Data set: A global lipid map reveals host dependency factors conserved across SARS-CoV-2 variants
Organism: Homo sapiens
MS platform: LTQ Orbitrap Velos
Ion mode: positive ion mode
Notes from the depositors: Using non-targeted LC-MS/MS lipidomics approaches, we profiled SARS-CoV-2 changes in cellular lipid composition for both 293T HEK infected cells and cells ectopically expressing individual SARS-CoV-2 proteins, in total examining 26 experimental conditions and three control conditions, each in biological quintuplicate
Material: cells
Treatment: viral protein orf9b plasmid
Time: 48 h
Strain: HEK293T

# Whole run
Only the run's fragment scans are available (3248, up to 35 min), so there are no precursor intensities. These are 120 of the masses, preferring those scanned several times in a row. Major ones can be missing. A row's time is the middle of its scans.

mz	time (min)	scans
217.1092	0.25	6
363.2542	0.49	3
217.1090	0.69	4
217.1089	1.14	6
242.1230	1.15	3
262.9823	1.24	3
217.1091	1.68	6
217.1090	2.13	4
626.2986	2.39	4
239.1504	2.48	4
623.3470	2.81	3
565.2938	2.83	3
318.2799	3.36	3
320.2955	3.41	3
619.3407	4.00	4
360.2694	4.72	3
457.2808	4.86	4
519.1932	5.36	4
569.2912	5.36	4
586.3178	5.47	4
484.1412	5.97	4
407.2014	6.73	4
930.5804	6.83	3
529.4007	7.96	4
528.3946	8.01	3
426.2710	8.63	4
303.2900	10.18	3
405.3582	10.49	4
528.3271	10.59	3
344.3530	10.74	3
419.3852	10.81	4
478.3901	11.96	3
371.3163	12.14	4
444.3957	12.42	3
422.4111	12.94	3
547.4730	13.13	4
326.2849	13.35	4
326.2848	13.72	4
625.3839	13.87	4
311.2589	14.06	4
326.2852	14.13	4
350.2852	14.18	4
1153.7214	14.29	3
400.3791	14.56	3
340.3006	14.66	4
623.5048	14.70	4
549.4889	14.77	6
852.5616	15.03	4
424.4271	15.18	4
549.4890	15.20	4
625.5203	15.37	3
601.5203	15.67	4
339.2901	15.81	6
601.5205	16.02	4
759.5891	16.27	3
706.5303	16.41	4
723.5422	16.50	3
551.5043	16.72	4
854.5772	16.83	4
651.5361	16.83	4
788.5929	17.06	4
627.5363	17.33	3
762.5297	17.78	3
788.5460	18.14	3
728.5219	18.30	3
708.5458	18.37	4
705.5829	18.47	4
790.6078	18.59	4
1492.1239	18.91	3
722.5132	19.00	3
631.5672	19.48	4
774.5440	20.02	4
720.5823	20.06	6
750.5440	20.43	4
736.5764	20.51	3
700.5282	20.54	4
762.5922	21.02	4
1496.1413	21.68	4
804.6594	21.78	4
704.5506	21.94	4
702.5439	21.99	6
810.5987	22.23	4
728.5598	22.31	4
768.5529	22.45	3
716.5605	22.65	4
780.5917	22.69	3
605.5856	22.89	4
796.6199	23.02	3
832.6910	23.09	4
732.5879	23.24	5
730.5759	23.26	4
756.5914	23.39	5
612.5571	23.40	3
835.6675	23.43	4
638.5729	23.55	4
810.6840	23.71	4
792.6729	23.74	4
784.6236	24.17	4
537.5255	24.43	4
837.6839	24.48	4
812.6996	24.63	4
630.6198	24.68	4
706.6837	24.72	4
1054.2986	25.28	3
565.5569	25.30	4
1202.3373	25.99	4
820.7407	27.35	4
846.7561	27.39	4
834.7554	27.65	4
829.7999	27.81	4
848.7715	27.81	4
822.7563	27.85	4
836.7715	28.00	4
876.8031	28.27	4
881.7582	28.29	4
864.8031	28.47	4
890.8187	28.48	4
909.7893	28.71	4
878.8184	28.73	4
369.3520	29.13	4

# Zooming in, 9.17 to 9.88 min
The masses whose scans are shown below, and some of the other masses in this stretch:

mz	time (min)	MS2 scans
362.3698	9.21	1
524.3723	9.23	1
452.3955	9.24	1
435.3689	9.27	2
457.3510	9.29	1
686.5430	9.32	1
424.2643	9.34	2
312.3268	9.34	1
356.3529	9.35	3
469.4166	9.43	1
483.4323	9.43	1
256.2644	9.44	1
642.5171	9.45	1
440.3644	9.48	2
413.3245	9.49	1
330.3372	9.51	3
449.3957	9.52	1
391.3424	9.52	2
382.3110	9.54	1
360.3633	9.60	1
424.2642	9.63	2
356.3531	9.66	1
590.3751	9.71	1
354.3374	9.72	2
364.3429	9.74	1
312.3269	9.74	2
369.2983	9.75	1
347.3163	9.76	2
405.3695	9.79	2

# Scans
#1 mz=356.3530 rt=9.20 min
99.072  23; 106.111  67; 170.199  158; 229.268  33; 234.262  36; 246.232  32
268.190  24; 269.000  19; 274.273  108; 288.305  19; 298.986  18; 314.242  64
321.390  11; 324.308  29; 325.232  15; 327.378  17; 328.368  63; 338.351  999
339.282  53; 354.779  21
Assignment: Composition C22H46NO2+; not identified further. Some main peaks are unassigned, so the spectrum may be mixed.

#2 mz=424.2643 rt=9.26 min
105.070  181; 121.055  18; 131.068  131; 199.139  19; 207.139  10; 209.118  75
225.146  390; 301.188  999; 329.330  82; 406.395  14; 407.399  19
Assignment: Composition C30H34NO+; not identified further. This scan alone may not settle the call. Some main peaks are unassigned, so the spectrum may be mixed.

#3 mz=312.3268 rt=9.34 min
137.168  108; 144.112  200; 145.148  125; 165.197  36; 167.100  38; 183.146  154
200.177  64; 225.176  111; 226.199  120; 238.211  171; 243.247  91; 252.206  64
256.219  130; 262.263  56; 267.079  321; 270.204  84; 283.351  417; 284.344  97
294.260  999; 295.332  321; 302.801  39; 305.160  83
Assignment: Tentative composition C20H42NO+. This scan alone may not settle the call. Some main peaks are unassigned, so the spectrum may be mixed.

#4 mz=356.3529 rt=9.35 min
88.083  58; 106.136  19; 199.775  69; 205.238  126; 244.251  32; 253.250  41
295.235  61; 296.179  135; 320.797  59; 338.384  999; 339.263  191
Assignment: Composition C22H46NO2+; not identified further. Some main peaks are unassigned, so the spectrum may be mixed.

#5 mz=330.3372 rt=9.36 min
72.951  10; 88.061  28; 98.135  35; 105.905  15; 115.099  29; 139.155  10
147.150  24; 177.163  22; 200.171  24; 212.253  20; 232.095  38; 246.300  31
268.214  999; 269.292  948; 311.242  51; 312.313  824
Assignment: Tentative composition C20H44NO2+. Some main peaks are unassigned, so the spectrum may be mixed.

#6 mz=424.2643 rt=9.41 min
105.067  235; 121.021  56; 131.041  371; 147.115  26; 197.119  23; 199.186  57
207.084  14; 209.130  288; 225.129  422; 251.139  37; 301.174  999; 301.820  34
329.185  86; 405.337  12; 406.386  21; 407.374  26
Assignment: Composition C30H34NO+; not identified further. This scan alone may not settle the call. Some main peaks are unassigned, so the spectrum may be mixed.

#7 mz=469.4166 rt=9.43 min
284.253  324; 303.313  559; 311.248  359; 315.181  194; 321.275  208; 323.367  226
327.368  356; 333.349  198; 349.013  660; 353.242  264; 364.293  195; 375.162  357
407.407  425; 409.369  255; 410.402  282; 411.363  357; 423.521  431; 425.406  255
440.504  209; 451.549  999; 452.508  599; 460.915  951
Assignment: Tentative composition C31H53N2O+. This scan alone may not settle the call. Some main peaks are unassigned, so the spectrum may be mixed.

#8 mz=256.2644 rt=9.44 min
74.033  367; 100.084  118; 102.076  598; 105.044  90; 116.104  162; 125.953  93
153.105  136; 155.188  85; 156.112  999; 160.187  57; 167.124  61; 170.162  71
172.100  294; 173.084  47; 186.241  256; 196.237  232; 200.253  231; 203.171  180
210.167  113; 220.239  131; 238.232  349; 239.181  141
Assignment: Tentative composition C16H34NO+. This scan alone may not settle the call. Some main peaks are unassigned, so the spectrum may be mixed.

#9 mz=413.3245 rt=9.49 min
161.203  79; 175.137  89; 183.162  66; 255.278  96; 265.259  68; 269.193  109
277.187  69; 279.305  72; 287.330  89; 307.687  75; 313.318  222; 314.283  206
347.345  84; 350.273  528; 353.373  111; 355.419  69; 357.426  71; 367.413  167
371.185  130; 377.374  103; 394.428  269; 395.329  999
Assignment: Composition C22H46NaO5+; not identified further. Another ion of the same compound would help confirm this.

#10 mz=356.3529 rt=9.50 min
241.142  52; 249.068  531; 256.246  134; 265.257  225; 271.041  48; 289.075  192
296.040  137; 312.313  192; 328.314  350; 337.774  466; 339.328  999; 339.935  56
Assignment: Composition C22H46NO2+; not identified further.

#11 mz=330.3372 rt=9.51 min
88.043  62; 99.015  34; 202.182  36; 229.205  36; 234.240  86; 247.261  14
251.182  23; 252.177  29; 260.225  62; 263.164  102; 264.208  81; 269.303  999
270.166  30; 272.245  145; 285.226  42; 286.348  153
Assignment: Composition C20H44NO2+; not identified further. Some main peaks are unassigned, so the spectrum may be mixed.

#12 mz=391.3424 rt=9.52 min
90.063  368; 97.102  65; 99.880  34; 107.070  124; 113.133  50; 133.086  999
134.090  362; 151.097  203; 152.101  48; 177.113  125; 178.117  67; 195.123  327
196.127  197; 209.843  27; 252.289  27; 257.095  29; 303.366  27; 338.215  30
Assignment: [M+H]+ of C22H46O5; a weak lead is 2-[2-[2-(2-tetradecoxyethoxy)ethoxy]ethoxy]ethanol, CCCCCCCCCCCCCCOCCOCCOCCOCCO or something close to it. (p = 0.53). Class: Organooxygen compounds.
Fragment ions: 97.102 = C7H13+ | 107.070 = C4H11O3+ | 113.133 = C8H17+ | 151.097 = C6H15O4+ | 195.123 = C8H19O5+

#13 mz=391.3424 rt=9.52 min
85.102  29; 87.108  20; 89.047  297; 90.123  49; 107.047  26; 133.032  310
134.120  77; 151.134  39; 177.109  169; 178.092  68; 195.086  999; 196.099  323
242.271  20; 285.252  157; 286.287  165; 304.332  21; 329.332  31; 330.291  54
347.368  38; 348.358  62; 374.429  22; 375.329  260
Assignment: Composition C22H47O5+; not identified further. This scan alone may not settle the call. Some main peaks are unassigned, so the spectrum may be mixed.

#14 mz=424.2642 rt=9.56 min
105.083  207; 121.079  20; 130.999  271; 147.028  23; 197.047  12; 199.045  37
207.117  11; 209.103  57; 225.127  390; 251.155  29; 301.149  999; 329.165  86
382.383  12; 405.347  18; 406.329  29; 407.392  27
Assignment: Composition C30H34NO+; not identified further. This scan alone may not settle the call.

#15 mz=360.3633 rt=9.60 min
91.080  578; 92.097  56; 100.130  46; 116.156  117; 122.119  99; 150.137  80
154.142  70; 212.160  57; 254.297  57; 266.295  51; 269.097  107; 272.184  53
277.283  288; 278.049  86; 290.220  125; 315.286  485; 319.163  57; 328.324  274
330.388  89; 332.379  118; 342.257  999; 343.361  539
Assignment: Tentative composition C25H46N+. This scan alone may not settle the call. Some main peaks are unassigned, so the spectrum may be mixed.

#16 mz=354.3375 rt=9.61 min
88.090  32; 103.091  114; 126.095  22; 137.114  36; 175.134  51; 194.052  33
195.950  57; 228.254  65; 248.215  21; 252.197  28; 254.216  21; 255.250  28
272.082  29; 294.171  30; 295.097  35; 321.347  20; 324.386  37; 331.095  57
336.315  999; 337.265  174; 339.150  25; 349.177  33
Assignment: Composition C22H44NO2+; not identified further. This scan alone may not settle the call. Some main peaks are unassigned, so the spectrum may be mixed.

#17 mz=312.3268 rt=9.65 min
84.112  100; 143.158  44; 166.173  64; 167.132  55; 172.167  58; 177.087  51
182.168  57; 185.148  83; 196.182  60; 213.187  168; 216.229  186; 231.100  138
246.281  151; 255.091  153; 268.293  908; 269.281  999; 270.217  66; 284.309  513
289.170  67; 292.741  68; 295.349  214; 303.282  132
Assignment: Tentative composition C20H42NO+. This scan alone may not settle the call. Some main peaks are unassigned, so the spectrum may be mixed.

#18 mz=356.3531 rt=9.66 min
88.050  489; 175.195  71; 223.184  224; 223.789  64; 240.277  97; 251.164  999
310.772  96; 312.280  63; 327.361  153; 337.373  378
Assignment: Tentative composition C22H46NO2+. Some main peaks are unassigned, so the spectrum may be mixed.

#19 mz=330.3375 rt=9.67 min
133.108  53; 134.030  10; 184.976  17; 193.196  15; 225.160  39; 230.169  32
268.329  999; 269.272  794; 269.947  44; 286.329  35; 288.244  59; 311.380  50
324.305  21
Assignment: Tentative composition C20H44NO2+. Some main peaks are unassigned, so the spectrum may be mixed.

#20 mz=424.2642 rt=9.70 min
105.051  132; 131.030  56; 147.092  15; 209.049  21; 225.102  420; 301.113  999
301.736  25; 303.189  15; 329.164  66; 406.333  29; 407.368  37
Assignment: Composition C30H34NO+; not identified further. This scan alone may not settle the call. Some main peaks are unassigned, so the spectrum may be mixed.

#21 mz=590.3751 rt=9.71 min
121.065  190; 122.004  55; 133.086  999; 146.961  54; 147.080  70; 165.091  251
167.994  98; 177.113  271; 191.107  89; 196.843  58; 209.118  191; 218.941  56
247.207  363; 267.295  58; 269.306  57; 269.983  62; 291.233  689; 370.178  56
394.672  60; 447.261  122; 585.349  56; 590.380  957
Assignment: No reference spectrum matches. Formula: undetermined. By mass alone: 133.086 C6H13O3+, 121.065 C8H9O+. Commonly read as 133.086 (polyethylene glycol unit), though other structures fit.

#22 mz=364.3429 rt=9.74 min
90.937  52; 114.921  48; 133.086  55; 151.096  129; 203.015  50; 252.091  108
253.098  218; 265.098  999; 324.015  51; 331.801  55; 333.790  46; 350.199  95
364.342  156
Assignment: Tentative composition C20H46NO4+. Another ion of the same compound would help confirm this.

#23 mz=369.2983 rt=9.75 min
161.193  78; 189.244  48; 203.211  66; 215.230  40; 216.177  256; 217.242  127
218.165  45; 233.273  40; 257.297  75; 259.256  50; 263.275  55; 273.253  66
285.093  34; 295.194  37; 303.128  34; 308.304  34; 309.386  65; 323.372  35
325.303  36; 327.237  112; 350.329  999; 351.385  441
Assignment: Composition C20H42NaO4+; not identified further. Another ion of the same compound would help confirm this. Some main peaks are unassigned, so the spectrum may be mixed.

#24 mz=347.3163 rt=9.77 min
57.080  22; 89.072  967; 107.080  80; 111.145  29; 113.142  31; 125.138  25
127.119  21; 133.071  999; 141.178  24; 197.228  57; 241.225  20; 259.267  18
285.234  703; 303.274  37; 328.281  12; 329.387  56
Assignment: Composition C20H43O4+; not identified further. This scan alone may not settle the call. Some main peaks are unassigned, so the spectrum may be mixed.

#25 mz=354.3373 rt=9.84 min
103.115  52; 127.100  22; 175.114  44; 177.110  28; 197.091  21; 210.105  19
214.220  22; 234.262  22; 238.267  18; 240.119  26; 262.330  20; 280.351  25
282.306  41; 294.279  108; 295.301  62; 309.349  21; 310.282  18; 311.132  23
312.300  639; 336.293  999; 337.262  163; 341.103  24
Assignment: Tentative composition C22H44NO2+. Some main peaks are unassigned, so the spectrum may be mixed.

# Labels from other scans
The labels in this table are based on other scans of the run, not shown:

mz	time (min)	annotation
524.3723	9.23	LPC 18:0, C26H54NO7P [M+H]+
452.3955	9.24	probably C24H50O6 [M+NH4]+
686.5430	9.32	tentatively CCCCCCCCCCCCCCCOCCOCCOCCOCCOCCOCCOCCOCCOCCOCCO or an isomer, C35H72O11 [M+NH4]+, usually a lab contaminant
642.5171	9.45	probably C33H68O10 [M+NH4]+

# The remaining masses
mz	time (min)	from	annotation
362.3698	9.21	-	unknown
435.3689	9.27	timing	probably [M+H]+ of the molecule that gives 452.3955 (C24H50O6)
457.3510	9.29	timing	probably [M+Na]+ of the molecule that gives 452.3955 (C24H50O6)
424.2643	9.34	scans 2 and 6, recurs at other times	probably C30H34NO+ (the spectrum may be mixed) (perhaps background, or a peak's tail)
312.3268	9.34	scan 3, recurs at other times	tentatively C20H42NO+ (the spectrum may be mixed) (perhaps background, or a peak's tail)
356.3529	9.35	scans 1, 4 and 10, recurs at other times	probably C22H46NO2+ (the spectrum may be mixed) (perhaps background, or a peak's tail)
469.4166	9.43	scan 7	tentatively C31H53N2O+ (the spectrum may be mixed)
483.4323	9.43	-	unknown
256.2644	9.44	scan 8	tentatively C16H34NO+ (the spectrum may be mixed)
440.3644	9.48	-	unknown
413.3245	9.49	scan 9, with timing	probably [M+Na]+ of the molecule that gives 391.3424 (C22H46O5), usually a lab contaminant
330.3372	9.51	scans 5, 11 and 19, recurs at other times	tentatively C20H44NO2+ (the spectrum may be mixed) (perhaps background, or a peak's tail)
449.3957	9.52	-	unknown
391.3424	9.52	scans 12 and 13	tentatively 2-[2-[2-(2-tetradecoxyethoxy)ethoxy]ethoxy]ethanol or an isomer, C22H46O5 [M+H]+, usually a lab contaminant
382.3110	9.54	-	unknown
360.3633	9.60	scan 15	tentatively C25H46N+ (the spectrum may be mixed)
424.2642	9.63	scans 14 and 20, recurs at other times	probably C30H34NO+ (perhaps background, or a peak's tail)
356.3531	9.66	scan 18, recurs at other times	tentatively C22H46NO2+ (the spectrum may be mixed) (perhaps background, or a peak's tail)
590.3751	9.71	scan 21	unknown
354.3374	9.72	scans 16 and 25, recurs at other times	probably C22H44NO2+ (the spectrum may be mixed) (perhaps background, or a peak's tail)
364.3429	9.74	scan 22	tentatively C20H46NO4+
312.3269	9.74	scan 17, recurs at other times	tentatively C20H42NO+ (the spectrum may be mixed) (perhaps background, or a peak's tail)
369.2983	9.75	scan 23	probably C20H42NaO4+ (the spectrum may be mixed)
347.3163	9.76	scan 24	probably C20H43O4+ (the spectrum may be mixed)
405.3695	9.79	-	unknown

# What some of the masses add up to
- At 9.24 min, 3 masses probably come from one molecule, C24H50O6: 452.3955 [M+NH4]+, 435.3689 [M+H]+ and 457.3510 [M+Na]+.
- At 9.52 min, 2 masses probably come from one molecule, tentatively 2-[2-[2-(2-tetradecoxyethoxy)ethoxy]ethoxy]ethanol or an isomer (C22H46O5), usually a lab contaminant: 391.3424 [M+H]+ and 413.3245 [M+Na]+.